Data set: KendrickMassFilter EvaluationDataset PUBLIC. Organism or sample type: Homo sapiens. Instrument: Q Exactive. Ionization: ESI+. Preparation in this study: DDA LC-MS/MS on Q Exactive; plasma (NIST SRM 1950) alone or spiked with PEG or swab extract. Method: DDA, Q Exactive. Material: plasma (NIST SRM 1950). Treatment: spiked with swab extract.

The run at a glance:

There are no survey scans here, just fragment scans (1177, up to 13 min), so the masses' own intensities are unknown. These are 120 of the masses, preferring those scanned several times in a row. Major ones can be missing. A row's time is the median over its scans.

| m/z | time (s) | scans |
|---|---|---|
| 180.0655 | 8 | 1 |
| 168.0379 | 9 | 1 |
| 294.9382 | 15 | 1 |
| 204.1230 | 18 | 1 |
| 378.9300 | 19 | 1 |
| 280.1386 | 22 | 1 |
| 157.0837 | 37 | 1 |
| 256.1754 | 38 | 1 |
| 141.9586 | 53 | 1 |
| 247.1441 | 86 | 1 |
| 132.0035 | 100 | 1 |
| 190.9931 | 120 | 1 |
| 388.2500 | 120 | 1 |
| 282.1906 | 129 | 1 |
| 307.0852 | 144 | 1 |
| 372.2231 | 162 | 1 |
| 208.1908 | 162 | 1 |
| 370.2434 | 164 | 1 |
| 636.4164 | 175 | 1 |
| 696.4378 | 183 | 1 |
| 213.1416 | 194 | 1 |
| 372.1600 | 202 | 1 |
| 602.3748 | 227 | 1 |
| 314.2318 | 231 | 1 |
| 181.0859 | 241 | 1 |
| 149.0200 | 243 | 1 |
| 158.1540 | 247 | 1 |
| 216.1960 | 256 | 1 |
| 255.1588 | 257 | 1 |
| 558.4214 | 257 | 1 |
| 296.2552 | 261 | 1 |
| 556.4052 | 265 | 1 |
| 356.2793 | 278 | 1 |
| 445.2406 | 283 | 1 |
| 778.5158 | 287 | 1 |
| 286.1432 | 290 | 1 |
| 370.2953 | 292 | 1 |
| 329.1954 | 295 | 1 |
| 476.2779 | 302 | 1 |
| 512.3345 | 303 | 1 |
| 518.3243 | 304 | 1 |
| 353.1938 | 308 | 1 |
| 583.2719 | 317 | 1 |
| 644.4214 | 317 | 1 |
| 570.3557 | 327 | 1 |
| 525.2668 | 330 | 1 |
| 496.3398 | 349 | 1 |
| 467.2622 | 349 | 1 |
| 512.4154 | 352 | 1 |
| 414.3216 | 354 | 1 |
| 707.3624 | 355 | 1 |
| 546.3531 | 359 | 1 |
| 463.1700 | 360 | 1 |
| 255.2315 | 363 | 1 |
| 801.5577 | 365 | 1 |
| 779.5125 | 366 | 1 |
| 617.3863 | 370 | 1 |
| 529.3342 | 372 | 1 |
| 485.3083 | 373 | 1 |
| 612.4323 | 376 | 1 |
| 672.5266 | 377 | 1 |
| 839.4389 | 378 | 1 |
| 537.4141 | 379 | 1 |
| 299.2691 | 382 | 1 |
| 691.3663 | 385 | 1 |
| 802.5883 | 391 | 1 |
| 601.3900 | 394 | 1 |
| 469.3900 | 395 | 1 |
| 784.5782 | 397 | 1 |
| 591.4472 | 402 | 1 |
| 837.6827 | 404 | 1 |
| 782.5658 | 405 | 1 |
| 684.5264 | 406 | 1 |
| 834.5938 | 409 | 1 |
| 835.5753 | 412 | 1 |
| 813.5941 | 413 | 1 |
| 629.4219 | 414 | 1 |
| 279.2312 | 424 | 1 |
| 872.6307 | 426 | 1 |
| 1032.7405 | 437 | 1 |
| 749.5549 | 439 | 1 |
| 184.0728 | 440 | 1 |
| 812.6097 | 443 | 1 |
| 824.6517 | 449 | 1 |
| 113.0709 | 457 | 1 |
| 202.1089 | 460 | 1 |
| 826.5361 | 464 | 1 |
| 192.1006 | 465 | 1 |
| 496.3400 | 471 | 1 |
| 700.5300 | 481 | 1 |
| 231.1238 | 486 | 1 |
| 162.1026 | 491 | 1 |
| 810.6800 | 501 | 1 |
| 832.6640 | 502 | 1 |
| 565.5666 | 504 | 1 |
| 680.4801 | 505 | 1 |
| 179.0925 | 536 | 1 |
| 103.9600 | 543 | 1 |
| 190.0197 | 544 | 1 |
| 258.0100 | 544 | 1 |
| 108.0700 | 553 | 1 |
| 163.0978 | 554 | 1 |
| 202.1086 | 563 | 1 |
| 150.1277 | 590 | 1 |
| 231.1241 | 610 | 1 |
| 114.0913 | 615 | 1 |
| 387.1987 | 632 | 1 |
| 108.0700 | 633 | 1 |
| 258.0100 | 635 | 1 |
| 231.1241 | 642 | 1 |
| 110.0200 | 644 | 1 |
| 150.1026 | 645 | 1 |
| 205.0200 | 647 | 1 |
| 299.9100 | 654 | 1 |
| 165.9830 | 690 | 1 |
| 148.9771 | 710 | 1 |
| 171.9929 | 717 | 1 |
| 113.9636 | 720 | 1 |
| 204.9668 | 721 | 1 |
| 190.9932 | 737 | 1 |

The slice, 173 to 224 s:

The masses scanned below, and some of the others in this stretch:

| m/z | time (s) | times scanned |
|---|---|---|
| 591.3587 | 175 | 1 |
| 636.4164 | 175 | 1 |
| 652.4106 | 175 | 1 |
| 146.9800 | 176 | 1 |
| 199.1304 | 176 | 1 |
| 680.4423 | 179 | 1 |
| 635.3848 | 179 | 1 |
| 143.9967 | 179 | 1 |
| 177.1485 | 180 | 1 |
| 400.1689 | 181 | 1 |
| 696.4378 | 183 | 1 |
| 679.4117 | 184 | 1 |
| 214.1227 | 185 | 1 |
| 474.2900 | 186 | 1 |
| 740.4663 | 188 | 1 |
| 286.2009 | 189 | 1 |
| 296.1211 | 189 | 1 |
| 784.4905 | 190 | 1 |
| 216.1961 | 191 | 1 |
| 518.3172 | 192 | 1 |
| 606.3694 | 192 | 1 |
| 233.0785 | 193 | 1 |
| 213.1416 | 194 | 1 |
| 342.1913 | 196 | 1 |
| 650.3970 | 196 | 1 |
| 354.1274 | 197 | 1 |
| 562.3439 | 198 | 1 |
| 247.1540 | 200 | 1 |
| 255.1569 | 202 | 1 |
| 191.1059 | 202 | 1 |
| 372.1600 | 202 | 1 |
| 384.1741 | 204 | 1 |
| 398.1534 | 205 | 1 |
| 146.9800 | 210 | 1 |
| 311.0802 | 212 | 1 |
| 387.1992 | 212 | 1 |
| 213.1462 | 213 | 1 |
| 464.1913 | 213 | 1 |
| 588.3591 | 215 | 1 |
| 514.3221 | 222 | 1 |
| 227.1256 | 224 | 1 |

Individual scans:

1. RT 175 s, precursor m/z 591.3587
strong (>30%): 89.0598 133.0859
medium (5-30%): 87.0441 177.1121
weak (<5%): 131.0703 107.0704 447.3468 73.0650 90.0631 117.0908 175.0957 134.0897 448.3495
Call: [M+H]+, C26H54O14, OCCOCCOCCOCCOCCOCCOCCOCCOCCOCCOCCOCCOCCO, HO-PEG13-OH [level 2].
Assigned peaks:
- m/z 87.0441 C4H7O2+
- m/z 89.0598 C4H9O2+ (*CCOCCO)
- m/z 117.0908 C6H13O2+
- m/z 131.0703 C6H11O3+
- m/z 133.0859 C6H13O3+ (*CCOCCOCCO)
- m/z 175.0957 C8H15O4+
- m/z 177.1121 C8H17O4+ (*CCOCCOCCOCCO)

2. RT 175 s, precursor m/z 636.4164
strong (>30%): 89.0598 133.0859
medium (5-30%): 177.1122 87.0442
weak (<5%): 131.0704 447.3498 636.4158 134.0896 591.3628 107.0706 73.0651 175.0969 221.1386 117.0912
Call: Ion C28H62NO14+, likely [M+NH4]+ of C28H58O14; structure open. Confidence 0.94.
Assigned peaks:
- m/z 87.0442 C4H7O2+
- m/z 89.0598 C4H9O2+
- m/z 131.0704 C6H11O3+
- m/z 133.0859 C6H13O3+
- m/z 177.1122 C8H17O4+
- m/z 636.4158 precursor
Candidates for C28H58O14 [M+NH4]+, with the chance of each:
- CCOCCOCCOCCOCCOCCOCCOCCOCCOCCOCCOCCOCCOCCO, p=0.19
- OCCOCCOCCOCCOCCOCCOCCCCOCCOCCOCCOCCOCCOCCO (in silico), p=0.13
- something else, p=0.68

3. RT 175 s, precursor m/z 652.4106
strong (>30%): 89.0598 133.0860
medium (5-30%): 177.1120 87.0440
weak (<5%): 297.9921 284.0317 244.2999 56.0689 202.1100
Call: [M+NH4]+ of C28H58O15; best candidate, uncertain: HO-PEG14-OH, OCCOCCOCCOCCOCCOCCOCCOCCOCCOCCOCCOCCOCCOCCO. Confidence 0.61.
Assigned peaks:
- m/z 87.0440 C4H7O2+
- m/z 89.0598 C4H9O2+
- m/z 133.0860 C6H13O3+
- m/z 177.1120 C8H17O4+
Candidates for C28H58O15 [M+NH4]+, with the chance of each:
- HO-PEG14-OH, OCCOCCOCCOCCOCCOCCOCCOCCOCCOCCOCCOCCOCCOCCO, p=0.61
- something else, p=0.39

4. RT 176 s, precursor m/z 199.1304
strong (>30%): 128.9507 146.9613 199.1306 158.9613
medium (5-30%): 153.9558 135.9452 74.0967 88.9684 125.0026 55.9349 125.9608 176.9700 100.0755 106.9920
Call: Tentative composition C9H20NaO3+. This ion alone may not settle the call. Some main peaks are unassigned, so the spectrum may be mixed.

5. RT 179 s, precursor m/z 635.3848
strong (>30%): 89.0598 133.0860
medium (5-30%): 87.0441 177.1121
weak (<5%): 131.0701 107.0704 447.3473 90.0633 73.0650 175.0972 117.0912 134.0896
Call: Appears at about the same time as scan 3, and together they fit one molecule, C28H58O15, as [M+NH4]+ there and [M+H]+ here. Likely HO-PEG14-OH, OCCOCCOCCOCCOCCOCCOCCOCCOCCOCCOCCOCCOCCOCCO (C28H58O15, [M+H]+). Confidence 0.83.
Assigned peaks:
- m/z 87.0441 C4H7O2+
- m/z 89.0598 C4H9O2+ (*CCOCCO)
- m/z 133.0860 C6H13O3+ (*CCOCCOCCO)
- m/z 177.1121 C8H17O4+ (*CCOCCOCCOCCO)
Candidates for C28H58O15 [M+H]+, with the chance of each:
- HO-PEG14-OH, OCCOCCOCCOCCOCCOCCOCCOCCOCCOCCOCCOCCOCCOCCO, p=0.83
- something else, p=0.17

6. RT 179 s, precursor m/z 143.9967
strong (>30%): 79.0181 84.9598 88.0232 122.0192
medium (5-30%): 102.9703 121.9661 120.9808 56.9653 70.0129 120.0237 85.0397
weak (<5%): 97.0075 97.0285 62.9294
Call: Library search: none. No confident formula. By mass alone: 79.0181 C5H3O+.

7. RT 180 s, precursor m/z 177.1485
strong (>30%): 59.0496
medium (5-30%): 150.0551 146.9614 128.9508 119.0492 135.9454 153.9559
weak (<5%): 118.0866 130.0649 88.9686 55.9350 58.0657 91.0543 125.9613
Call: Tentative composition C9H21O3+. Confidence 0.85.
Assigned peaks:
- m/z 59.0496 C3H7O+

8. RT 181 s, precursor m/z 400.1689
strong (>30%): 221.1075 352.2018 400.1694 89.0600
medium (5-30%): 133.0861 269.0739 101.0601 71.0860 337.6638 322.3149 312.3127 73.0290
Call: Likely Quetiapine Sulfoxide, [O-][S+]1c2ccccc2N=C(N2CCN(CCOCCO)CC2)c2ccccc21 (C21H25N3O3S, [M+H]+). Confidence 0.73.
Assigned peaks:
- m/z 71.0860 C5H11+
- m/z 73.0290 C3H5O2+
- m/z 101.0601 C5H9O2+
- m/z 221.1075 C15H13N2+
- m/z 269.0739 C15H13N2OS+
- m/z 352.2018 C21H26N3O2+ loss of OS
- m/z 400.1694 precursor
Candidates for C21H25N3O3S [M+H]+, with the chance of each:
- Quetiapine Sulfoxide, [O-][S+]1c2ccccc2N=C(N2CCN(CCOCCO)CC2)c2ccccc21, p=0.73
- [O-][N+]1(CCOCCO)CCN(C2=Nc3ccccc3Sc3ccccc32)CC1, p=0.03
- something else, p=0.24

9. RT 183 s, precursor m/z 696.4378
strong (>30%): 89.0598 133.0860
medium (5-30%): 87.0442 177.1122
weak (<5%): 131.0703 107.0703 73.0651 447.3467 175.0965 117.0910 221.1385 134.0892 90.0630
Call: Likely HO-PEG15-OH, OCCOCCOCCOCCOCCOCCOCCOCCOCCOCCOCCOCCOCCOCCOCCO (C30H62O16, [M+NH4]+). Confidence 0.89.
Assigned peaks:
- m/z 87.0442 C4H7O2+
- m/z 89.0598 C4H9O2+ (*CCOCCO)
- m/z 131.0703 C6H11O3+
- m/z 133.0860 C6H13O3+ (*CCOCCOCCO)
- m/z 177.1122 C8H17O4+ (*CCOCCOCCOCCO)
Candidates for C30H62O16 [M+NH4]+, with the chance of each:
- HO-PEG15-OH, OCCOCCOCCOCCOCCOCCOCCOCCOCCOCCOCCOCCOCCOCCOCCO, p=0.89
- something else, p=0.11

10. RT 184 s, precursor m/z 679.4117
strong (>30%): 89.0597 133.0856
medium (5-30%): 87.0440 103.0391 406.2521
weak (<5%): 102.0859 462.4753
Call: Appears at about the same time as scan 9, and together they fit one molecule, C30H62O16, as [M+NH4]+ there and [M+H]+ here. Likely HO-PEG15-OH, OCCOCCOCCOCCOCCOCCOCCOCCOCCOCCOCCOCCOCCOCCOCCO (C30H62O16, [M+H]+). Confidence 0.84. Class: Organooxygen compounds.
Assigned peaks:
- m/z 87.0440 C4H7O2+
- m/z 89.0597 C4H9O2+ (*CCOCCO)
- m/z 103.0391 C4H7O3+
- m/z 133.0856 C6H13O3+ (*CCOCCOCCO)
Candidates for C30H62O16 [M+H]+, with the chance of each:
- HO-PEG15-OH, OCCOCCOCCOCCOCCOCCOCCOCCOCCOCCOCCOCCOCCOCCOCCO, p=0.84
- something else, p=0.16

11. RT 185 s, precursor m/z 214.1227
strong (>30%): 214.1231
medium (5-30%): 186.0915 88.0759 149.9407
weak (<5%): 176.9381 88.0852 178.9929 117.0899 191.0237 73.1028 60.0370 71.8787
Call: Ion C14H16NO+, likely [M+H]+ of C14H15NO; structure open. Confidence 0.87.
Assigned peaks:
- m/z 88.0759 C4H10NO+
- m/z 186.0915 C12H12NO+ loss of C2H4
- m/z 214.1231 precursor

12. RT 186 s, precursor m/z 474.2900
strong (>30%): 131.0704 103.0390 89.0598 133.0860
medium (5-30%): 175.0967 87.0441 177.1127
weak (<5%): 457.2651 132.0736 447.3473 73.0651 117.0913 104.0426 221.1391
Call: Ion C20H44NO11+, likely [M+NH4]+ of C20H40O11; structure open. Confidence 0.99. Class: Carboxylic acids and derivatives.
Assigned peaks:
- m/z 87.0441 C4H7O2+
- m/z 89.0598 C4H9O2+
- m/z 103.0390 C4H7O3+
- m/z 131.0704 C6H11O3+
- m/z 133.0860 C6H13O3+
- m/z 175.0967 C8H15O4+
- m/z 177.1127 C8H17O4+
Candidates for C20H40O11 [M+NH4]+, with the chance of each:
- CCOC(=O)COCCOCCOCCOCCOCCOCCOCCOCCO (in silico), p=0.19
- COC(=O)CCOCCOCCOCCOCCOCCOCCOCCOCCO, p=0.04
- something else, p=0.77

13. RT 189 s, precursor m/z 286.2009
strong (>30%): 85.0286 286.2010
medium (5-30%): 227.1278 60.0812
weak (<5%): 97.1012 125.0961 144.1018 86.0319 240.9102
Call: Ion formula C15H28NO4+; adduct and structure open. Confidence 1.00.
Assigned peaks:
- m/z 60.0812 C3H10N+
- m/z 85.0286 C4H5O2+
- m/z 97.1012 C7H13+
- m/z 227.1278 C12H19O4+ loss of C3H9N
- m/z 286.2010 precursor

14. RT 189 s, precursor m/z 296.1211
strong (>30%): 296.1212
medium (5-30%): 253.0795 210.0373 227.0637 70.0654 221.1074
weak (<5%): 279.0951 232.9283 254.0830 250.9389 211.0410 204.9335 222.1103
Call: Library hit: c1ccc2c(c1)N=C(N1CCNCC1)c1ccccc1S2; C17H17N3S; [M+H]+.
Assigned peaks:
- m/z 70.0654 C4H8N+
- m/z 210.0373 C13H8NS+ (*C1=Nc2ccccc2Sc2ccccc21)
- m/z 221.1074 C15H13N2+ loss of C2H5NS
- m/z 227.0637 C13H11N2S+ loss of C4H7N
- m/z 253.0795 C15H13N2S+ loss of C2H5N
- m/z 279.0951 C17H15N2S+ loss of NH3
- m/z 296.1212 precursor

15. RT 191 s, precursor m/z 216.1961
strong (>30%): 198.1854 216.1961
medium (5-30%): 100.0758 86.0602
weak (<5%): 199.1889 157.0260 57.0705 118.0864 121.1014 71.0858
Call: Ion C12H26NO2+, likely [M+H]+ of C12H25NO2; structure open. Confidence 0.98.
Assigned peaks:
- m/z 86.0602 C4H8NO+
- m/z 100.0758 C5H10NO+
- m/z 198.1854 C12H24NO+ loss of H2O
- m/z 216.1961 precursor

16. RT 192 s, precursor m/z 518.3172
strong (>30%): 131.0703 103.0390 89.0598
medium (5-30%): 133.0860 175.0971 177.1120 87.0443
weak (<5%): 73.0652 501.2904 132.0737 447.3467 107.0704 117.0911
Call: Ion C22H48NO12+, likely [M+NH4]+ of C22H44O12; structure open. Confidence 0.99.
Assigned peaks:
- m/z 73.0652 C4H9O+
- m/z 87.0443 C4H7O2+
- m/z 89.0598 C4H9O2+
- m/z 103.0390 C4H7O3+
- m/z 131.0703 C6H11O3+
- m/z 133.0860 C6H13O3+
- m/z 175.0971 C8H15O4+
- m/z 177.1120 C8H17O4+
Candidates for C22H44O12 [M+NH4]+, with the chance of each:
- CCOC(=O)COCCOCCOCCOCCOCCOCCOCCOCCOCCO (in silico), p=0.16
- COC(=O)CCOCCOCCOCCOCCOCCOCCOCCOCCOCCO, p=0.04
- something else, p=0.80

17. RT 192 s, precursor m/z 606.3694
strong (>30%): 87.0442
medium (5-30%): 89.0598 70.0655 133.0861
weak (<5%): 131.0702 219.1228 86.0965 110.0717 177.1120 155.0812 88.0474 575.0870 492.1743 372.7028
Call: Ion C26H56NO14+, likely [M+NH4]+ of C26H52O14; structure open. Confidence 0.98.
Assigned peaks:
- m/z 87.0442 C4H7O2+
- m/z 89.0598 C4H9O2+
- m/z 131.0702 C6H11O3+
- m/z 133.0861 C6H13O3+
Candidates for C26H52O14 [M+NH4]+, with the chance of each:
- CC(=O)OCCOCCOCCOCCOCCOCCOCCOCCOCCOCCOCCOCCO (in silico), p=0.23
- something else, p=0.77

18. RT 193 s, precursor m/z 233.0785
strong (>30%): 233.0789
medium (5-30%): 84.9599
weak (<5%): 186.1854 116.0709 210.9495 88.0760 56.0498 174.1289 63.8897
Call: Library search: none. No confident formula. By mass alone: 116.0709 C5H10NO2+, 88.0760 C4H10NO+, 56.0498 C3H6N+.

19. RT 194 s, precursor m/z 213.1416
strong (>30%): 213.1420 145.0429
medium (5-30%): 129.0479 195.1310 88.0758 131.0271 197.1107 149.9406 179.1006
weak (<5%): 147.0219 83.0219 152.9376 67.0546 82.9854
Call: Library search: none. No confident formula. Neutral losses: H2O to 195.1310.

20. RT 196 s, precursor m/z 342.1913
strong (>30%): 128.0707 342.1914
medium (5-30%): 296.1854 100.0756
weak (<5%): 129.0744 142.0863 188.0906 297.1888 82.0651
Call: Tentative composition C17H28NO6+. Confidence 0.64. Class: Carboxylic acids and derivatives.
Assigned peaks:
- m/z 100.0756 C5H10NO+
- m/z 128.0707 C6H10NO2+
- m/z 296.1854 C16H26NO4+ loss of CH2O2
- m/z 342.1914 precursor

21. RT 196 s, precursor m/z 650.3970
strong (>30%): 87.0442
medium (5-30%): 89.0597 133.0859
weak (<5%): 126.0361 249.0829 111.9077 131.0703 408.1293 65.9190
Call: Likely CC(=O)OCCOCCOCCOCCOCCOCCOCCOCCOCCOCCOCCOCCOCCO (C28H56O15, [M+NH4]+). Confidence 0.75.
Assigned peaks:
- m/z 87.0442 C4H7O2+
- m/z 89.0597 C4H9O2+
- m/z 133.0859 C6H13O3+
Candidates for C28H56O15 [M+NH4]+, with the chance of each:
- CC(=O)OCCOCCOCCOCCOCCOCCOCCOCCOCCOCCOCCOCCOCCO, p=0.75
- something else, p=0.25

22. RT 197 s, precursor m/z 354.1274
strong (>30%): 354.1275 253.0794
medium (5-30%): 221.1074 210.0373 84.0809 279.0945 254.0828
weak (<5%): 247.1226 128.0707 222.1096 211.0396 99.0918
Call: Ion C19H20N3O2S+, likely [M+H]+ of C19H19N3O2S; structure open. Confidence 0.99.
Assigned peaks:
- m/z 84.0809 C5H10N+
- m/z 210.0373 C13H8NS+
- m/z 221.1074 C15H13N2+
- m/z 253.0794 C15H13N2S+
- m/z 279.0945 C17H15N2S+ loss of C2H5NO2
- m/z 354.1275 precursor
Candidates for C19H19N3O2S [M+H]+, with the chance of each:
- O=C(O)CN1CCN(C2=Nc3ccccc3Sc3ccccc32)CC1 (in silico), p=0.20
- something else, p=0.80

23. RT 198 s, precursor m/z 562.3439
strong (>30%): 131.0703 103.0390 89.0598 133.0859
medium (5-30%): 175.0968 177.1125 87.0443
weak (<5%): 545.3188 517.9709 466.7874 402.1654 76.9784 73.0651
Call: Ion C24H52NO13+, likely [M+NH4]+ of C24H48O13; structure open. Confidence 0.99.
Assigned peaks:
- m/z 87.0443 C4H7O2+
- m/z 89.0598 C4H9O2+
- m/z 103.0390 C4H7O3+
- m/z 131.0703 C6H11O3+
- m/z 133.0859 C6H13O3+
- m/z 175.0968 C8H15O4+
- m/z 177.1125 C8H17O4+
- m/z 545.3188 C24H49O13+ loss of NH3
Candidates for C24H48O13 [M+NH4]+, with the chance of each:
- CCOC(=O)COCCOCCOCCOCCOCCOCCOCCOCCOCCOCCO (in silico), p=0.19
- something else, p=0.81

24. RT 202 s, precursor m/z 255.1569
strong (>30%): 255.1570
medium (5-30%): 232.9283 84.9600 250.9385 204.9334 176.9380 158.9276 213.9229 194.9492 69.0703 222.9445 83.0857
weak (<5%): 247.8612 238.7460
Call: Likely inorganic or metal-containing ion. Confidence 0.80.

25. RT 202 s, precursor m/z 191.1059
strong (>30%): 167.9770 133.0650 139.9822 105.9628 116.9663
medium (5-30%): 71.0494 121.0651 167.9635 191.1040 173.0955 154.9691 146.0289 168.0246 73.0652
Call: Tentative composition C12H15O2+. Some main peaks are unassigned, so the spectrum may be mixed.

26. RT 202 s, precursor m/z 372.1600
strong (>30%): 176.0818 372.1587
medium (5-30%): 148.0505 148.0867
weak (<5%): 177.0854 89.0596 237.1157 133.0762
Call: Trazodone, O=c1n(CCCN2CCN(c3cccc(Cl)c3)CC2)nc2ccccn12; C19H22ClN5O, [M+H]+. No standard was run. Confidence 1.00.
Assigned peaks:
- m/z 148.0505 C7H6N3O+ (*Cn1nc2ccccn2c1=O)
- m/z 148.0867 C8H10N3+
- m/z 176.0818 C9H10N3O+ (*CCCn1nc2ccccn2c1=O)
- m/z 372.1587 precursor
Candidates for C19H22ClN5O [M+H]+, with the chance of each:
- Trazodone, O=c1n(CCCN2CCN(c3cccc(Cl)c3)CC2)nc2ccccn12, p=1.00
- something else, p=0.00

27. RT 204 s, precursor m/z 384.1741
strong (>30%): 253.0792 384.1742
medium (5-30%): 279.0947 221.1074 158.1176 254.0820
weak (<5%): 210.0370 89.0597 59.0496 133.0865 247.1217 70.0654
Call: Level 2: Quetiapine | C21H25N3O2S | [M+H]+ | c12ccccc1Sc1ccccc1C(N1CCN(CCOCCO)CC1)=N2.
Assigned peaks:
- m/z 158.1176 C8H16NO2+
- m/z 210.0370 C13H8NS+ (*C1=Nc2ccccc2Sc2ccccc21)
- m/z 221.1074 C15H13N2+
- m/z 253.0792 C15H13N2S+
- m/z 279.0947 C17H15N2S+
- m/z 384.1742 precursor

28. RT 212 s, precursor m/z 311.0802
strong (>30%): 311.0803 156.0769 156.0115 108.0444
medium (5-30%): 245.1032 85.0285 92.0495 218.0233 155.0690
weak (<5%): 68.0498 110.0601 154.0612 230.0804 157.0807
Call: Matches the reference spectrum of Sulfadimethoxine. Formula C12H14N4O4S, ion [M+H]+, structure COc1cc(NS(=O)(=O)c2ccc(N)cc2)nc(OC)n1. Alternative with the same formula: Sulfadoxine (COc1ncnc(NS(=O)(=O)c2ccc(N)cc2)c1OC).
Assigned peaks:
- m/z 92.0495 C6H6N+
- m/z 108.0444 C6H6NO+
- m/z 110.0601 C6H8NO+
- m/z 154.0612 C6H8N3O2+
- m/z 156.0115 C6H6NO2S+
- m/z 156.0769 C6H10N3O2+
- m/z 218.0233 C6H8N3O4S+ loss of C6H7N
- m/z 245.1032 C12H13N4O2+ loss of H2O2S
- m/z 311.0803 precursor

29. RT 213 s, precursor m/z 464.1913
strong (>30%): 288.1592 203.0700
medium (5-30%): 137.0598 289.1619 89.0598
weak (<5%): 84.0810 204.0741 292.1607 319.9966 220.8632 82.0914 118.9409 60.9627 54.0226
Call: Ion C23H30NO9+, likely [M+H]+ of C23H29NO9; structure open. Confidence 0.97.
Assigned peaks:
- m/z 89.0598 C4H9O2+
- m/z 137.0598 C8H9O2+
- m/z 203.0700 C12H11O3+
- m/z 288.1592 C17H22NO3+
Candidates for C23H29NO9 [M+H]+, with the chance of each:
- COc1cc(C=CC=CC(=O)N2CCCCC2)ccc1OC1OC(C(=O)O)C(O)C(O)C1O (in silico), p=0.21
- COc1ccc(C=CC=CC(=O)N2CCCCC2)cc1OC1OC(C(=O)O)C(O)C(O)C1O (in silico), p=0.03
- something else, p=0.76

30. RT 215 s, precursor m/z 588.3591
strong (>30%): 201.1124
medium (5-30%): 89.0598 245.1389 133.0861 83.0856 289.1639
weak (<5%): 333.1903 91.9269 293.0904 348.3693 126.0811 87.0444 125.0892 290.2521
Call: Ion C26H54NO13+, likely [M+NH4]+ of C26H50O13; structure open. Confidence 0.97. Class: Fatty Acyls.
Assigned peaks:
- m/z 83.0856 C6H11+
- m/z 89.0598 C4H9O2+
- m/z 133.0861 C6H13O3+
- m/z 201.1124 C10H17O4+
- m/z 245.1389 C12H21O5+
- m/z 289.1639 C14H25O6+
Candidates for C26H50O13 [M+NH4]+, with the chance of each:
- O=C(CCCCCCC(=O)OCCOCCOCCOCCOCCO)OCCOCCOCCOCCO (in silico), p=0.19
- something else, p=0.81

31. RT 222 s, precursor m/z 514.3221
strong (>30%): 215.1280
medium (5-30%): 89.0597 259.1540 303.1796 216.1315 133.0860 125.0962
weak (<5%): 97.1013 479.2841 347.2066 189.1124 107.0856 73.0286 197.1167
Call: Ion C23H48NO11+, likely [M+NH4]+ of C23H44O11; structure open. Confidence 0.87.
Assigned peaks:
- m/z 89.0597 C4H9O2+
- m/z 97.1013 C7H13+
- m/z 125.0962 C8H13O+
- m/z 133.0860 C6H13O3+
- m/z 215.1280 C11H19O4+
- m/z 259.1540 C13H23O5+
Candidates for C23H44O11 [M+NH4]+, with the chance of each:
- O=C(O)CCCCCCCC(=O)OCCOCCOCCOCCOCCOCCOCCO (in silico), p=0.15
- O=C(CCCCCCCC(=O)OCCOCCOCCOCCO)OCCOCCOCCO (in silico), p=0.07
- something else, p=0.78

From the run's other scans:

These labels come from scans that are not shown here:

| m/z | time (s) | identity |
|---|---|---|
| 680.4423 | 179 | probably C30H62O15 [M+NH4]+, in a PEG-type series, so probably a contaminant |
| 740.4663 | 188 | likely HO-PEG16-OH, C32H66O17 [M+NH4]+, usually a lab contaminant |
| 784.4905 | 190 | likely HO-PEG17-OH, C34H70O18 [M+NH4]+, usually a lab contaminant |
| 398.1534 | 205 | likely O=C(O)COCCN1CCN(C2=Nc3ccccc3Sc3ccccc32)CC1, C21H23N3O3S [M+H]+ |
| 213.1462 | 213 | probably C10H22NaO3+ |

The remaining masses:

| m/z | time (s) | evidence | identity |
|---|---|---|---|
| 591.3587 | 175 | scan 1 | putatively HO-PEG13-OH, C26H54O14 [M+H]+, usually a lab contaminant |
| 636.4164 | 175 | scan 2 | probably C28H58O14 [M+NH4]+, in a PEG-type series, so probably a contaminant |
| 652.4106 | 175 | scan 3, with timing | probably [M+NH4]+ of the molecule that gives 635.3848 (likely HO-PEG14-OH), usually a lab contaminant |
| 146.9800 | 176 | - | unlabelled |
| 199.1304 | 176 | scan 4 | tentatively C9H20NaO3+ (the spectrum may be mixed) |
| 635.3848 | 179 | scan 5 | likely HO-PEG14-OH, C28H58O15 [M+H]+, usually a lab contaminant |
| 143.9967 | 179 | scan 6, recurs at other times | unlabelled (perhaps background, or a peak's tail) |
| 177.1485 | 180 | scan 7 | tentatively C9H21O3+ |
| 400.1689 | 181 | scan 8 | likely Quetiapine Sulfoxide, C21H25N3O3S [M+H]+ |
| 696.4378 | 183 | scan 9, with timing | probably [M+NH4]+ of the molecule that gives 679.4117 (likely HO-PEG15-OH), usually a lab contaminant |
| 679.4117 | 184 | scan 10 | likely HO-PEG15-OH, C30H62O16 [M+H]+, usually a lab contaminant |
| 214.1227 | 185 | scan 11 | probably C14H15NO [M+H]+ |
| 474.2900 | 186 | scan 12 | probably C20H40O11 [M+NH4]+, in a PEG-type series, so probably a contaminant |
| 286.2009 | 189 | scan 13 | C15H28NO4+ |
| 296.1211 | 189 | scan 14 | putatively c1ccc2c(c1)N=C(N1CCNCC1)c1ccccc1S2, C17H17N3S [M+H]+ |
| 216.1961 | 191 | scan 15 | probably C12H25NO2 [M+H]+ |
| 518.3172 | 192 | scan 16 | probably C22H44O12 [M+NH4]+, in a PEG-type series, so probably a contaminant |
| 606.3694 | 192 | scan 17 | probably C26H52O14 [M+NH4]+, in a PEG-type series, so probably a contaminant |
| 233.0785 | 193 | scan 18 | unlabelled |
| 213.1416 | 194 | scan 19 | unlabelled |
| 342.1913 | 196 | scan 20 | tentatively C17H28NO6+ |
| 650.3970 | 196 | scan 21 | likely CC(=O)OCCOCCOCCOCCOCCOCCOCCOCCOCCOCCOCCOCCOCCO, C28H56O15 [M+NH4]+, usually a lab contaminant |
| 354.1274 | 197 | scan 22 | probably C19H19N3O2S [M+H]+ |
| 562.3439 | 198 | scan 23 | probably C24H48O13 [M+NH4]+, in a PEG-type series, so probably a contaminant |
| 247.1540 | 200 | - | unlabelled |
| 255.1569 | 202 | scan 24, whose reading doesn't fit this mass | unlabelled |
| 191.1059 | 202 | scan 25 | tentatively C12H15O2+ (the spectrum may be mixed) |
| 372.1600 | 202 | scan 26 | Trazodone, C19H22ClN5O [M+H]+ |
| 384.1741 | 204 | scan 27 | putatively Quetiapine, C21H25N3O2S [M+H]+ |
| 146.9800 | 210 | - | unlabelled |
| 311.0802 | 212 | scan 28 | putatively Sulfadimethoxine or an isomer, C12H14N4O4S [M+H]+, often an added standard |
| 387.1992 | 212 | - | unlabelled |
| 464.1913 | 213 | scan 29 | probably C23H29NO9 [M+H]+ |
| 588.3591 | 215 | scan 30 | probably C26H50O13 [M+NH4]+ |
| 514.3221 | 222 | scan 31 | probably C23H44O11 [M+NH4]+, in a PEG-type series, so probably a contaminant |
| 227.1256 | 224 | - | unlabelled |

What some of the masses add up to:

- At 179 s, 2 masses probably come from one molecule, likely HO-PEG14-OH (C28H58O15), usually a lab contaminant: 635.3848 [M+H]+ and 652.4106 [M+NH4]+.
- At 184 s, 2 masses probably come from one molecule, likely HO-PEG15-OH (C30H62O16), usually a lab contaminant: 679.4117 [M+H]+ and 696.4378 [M+NH4]+.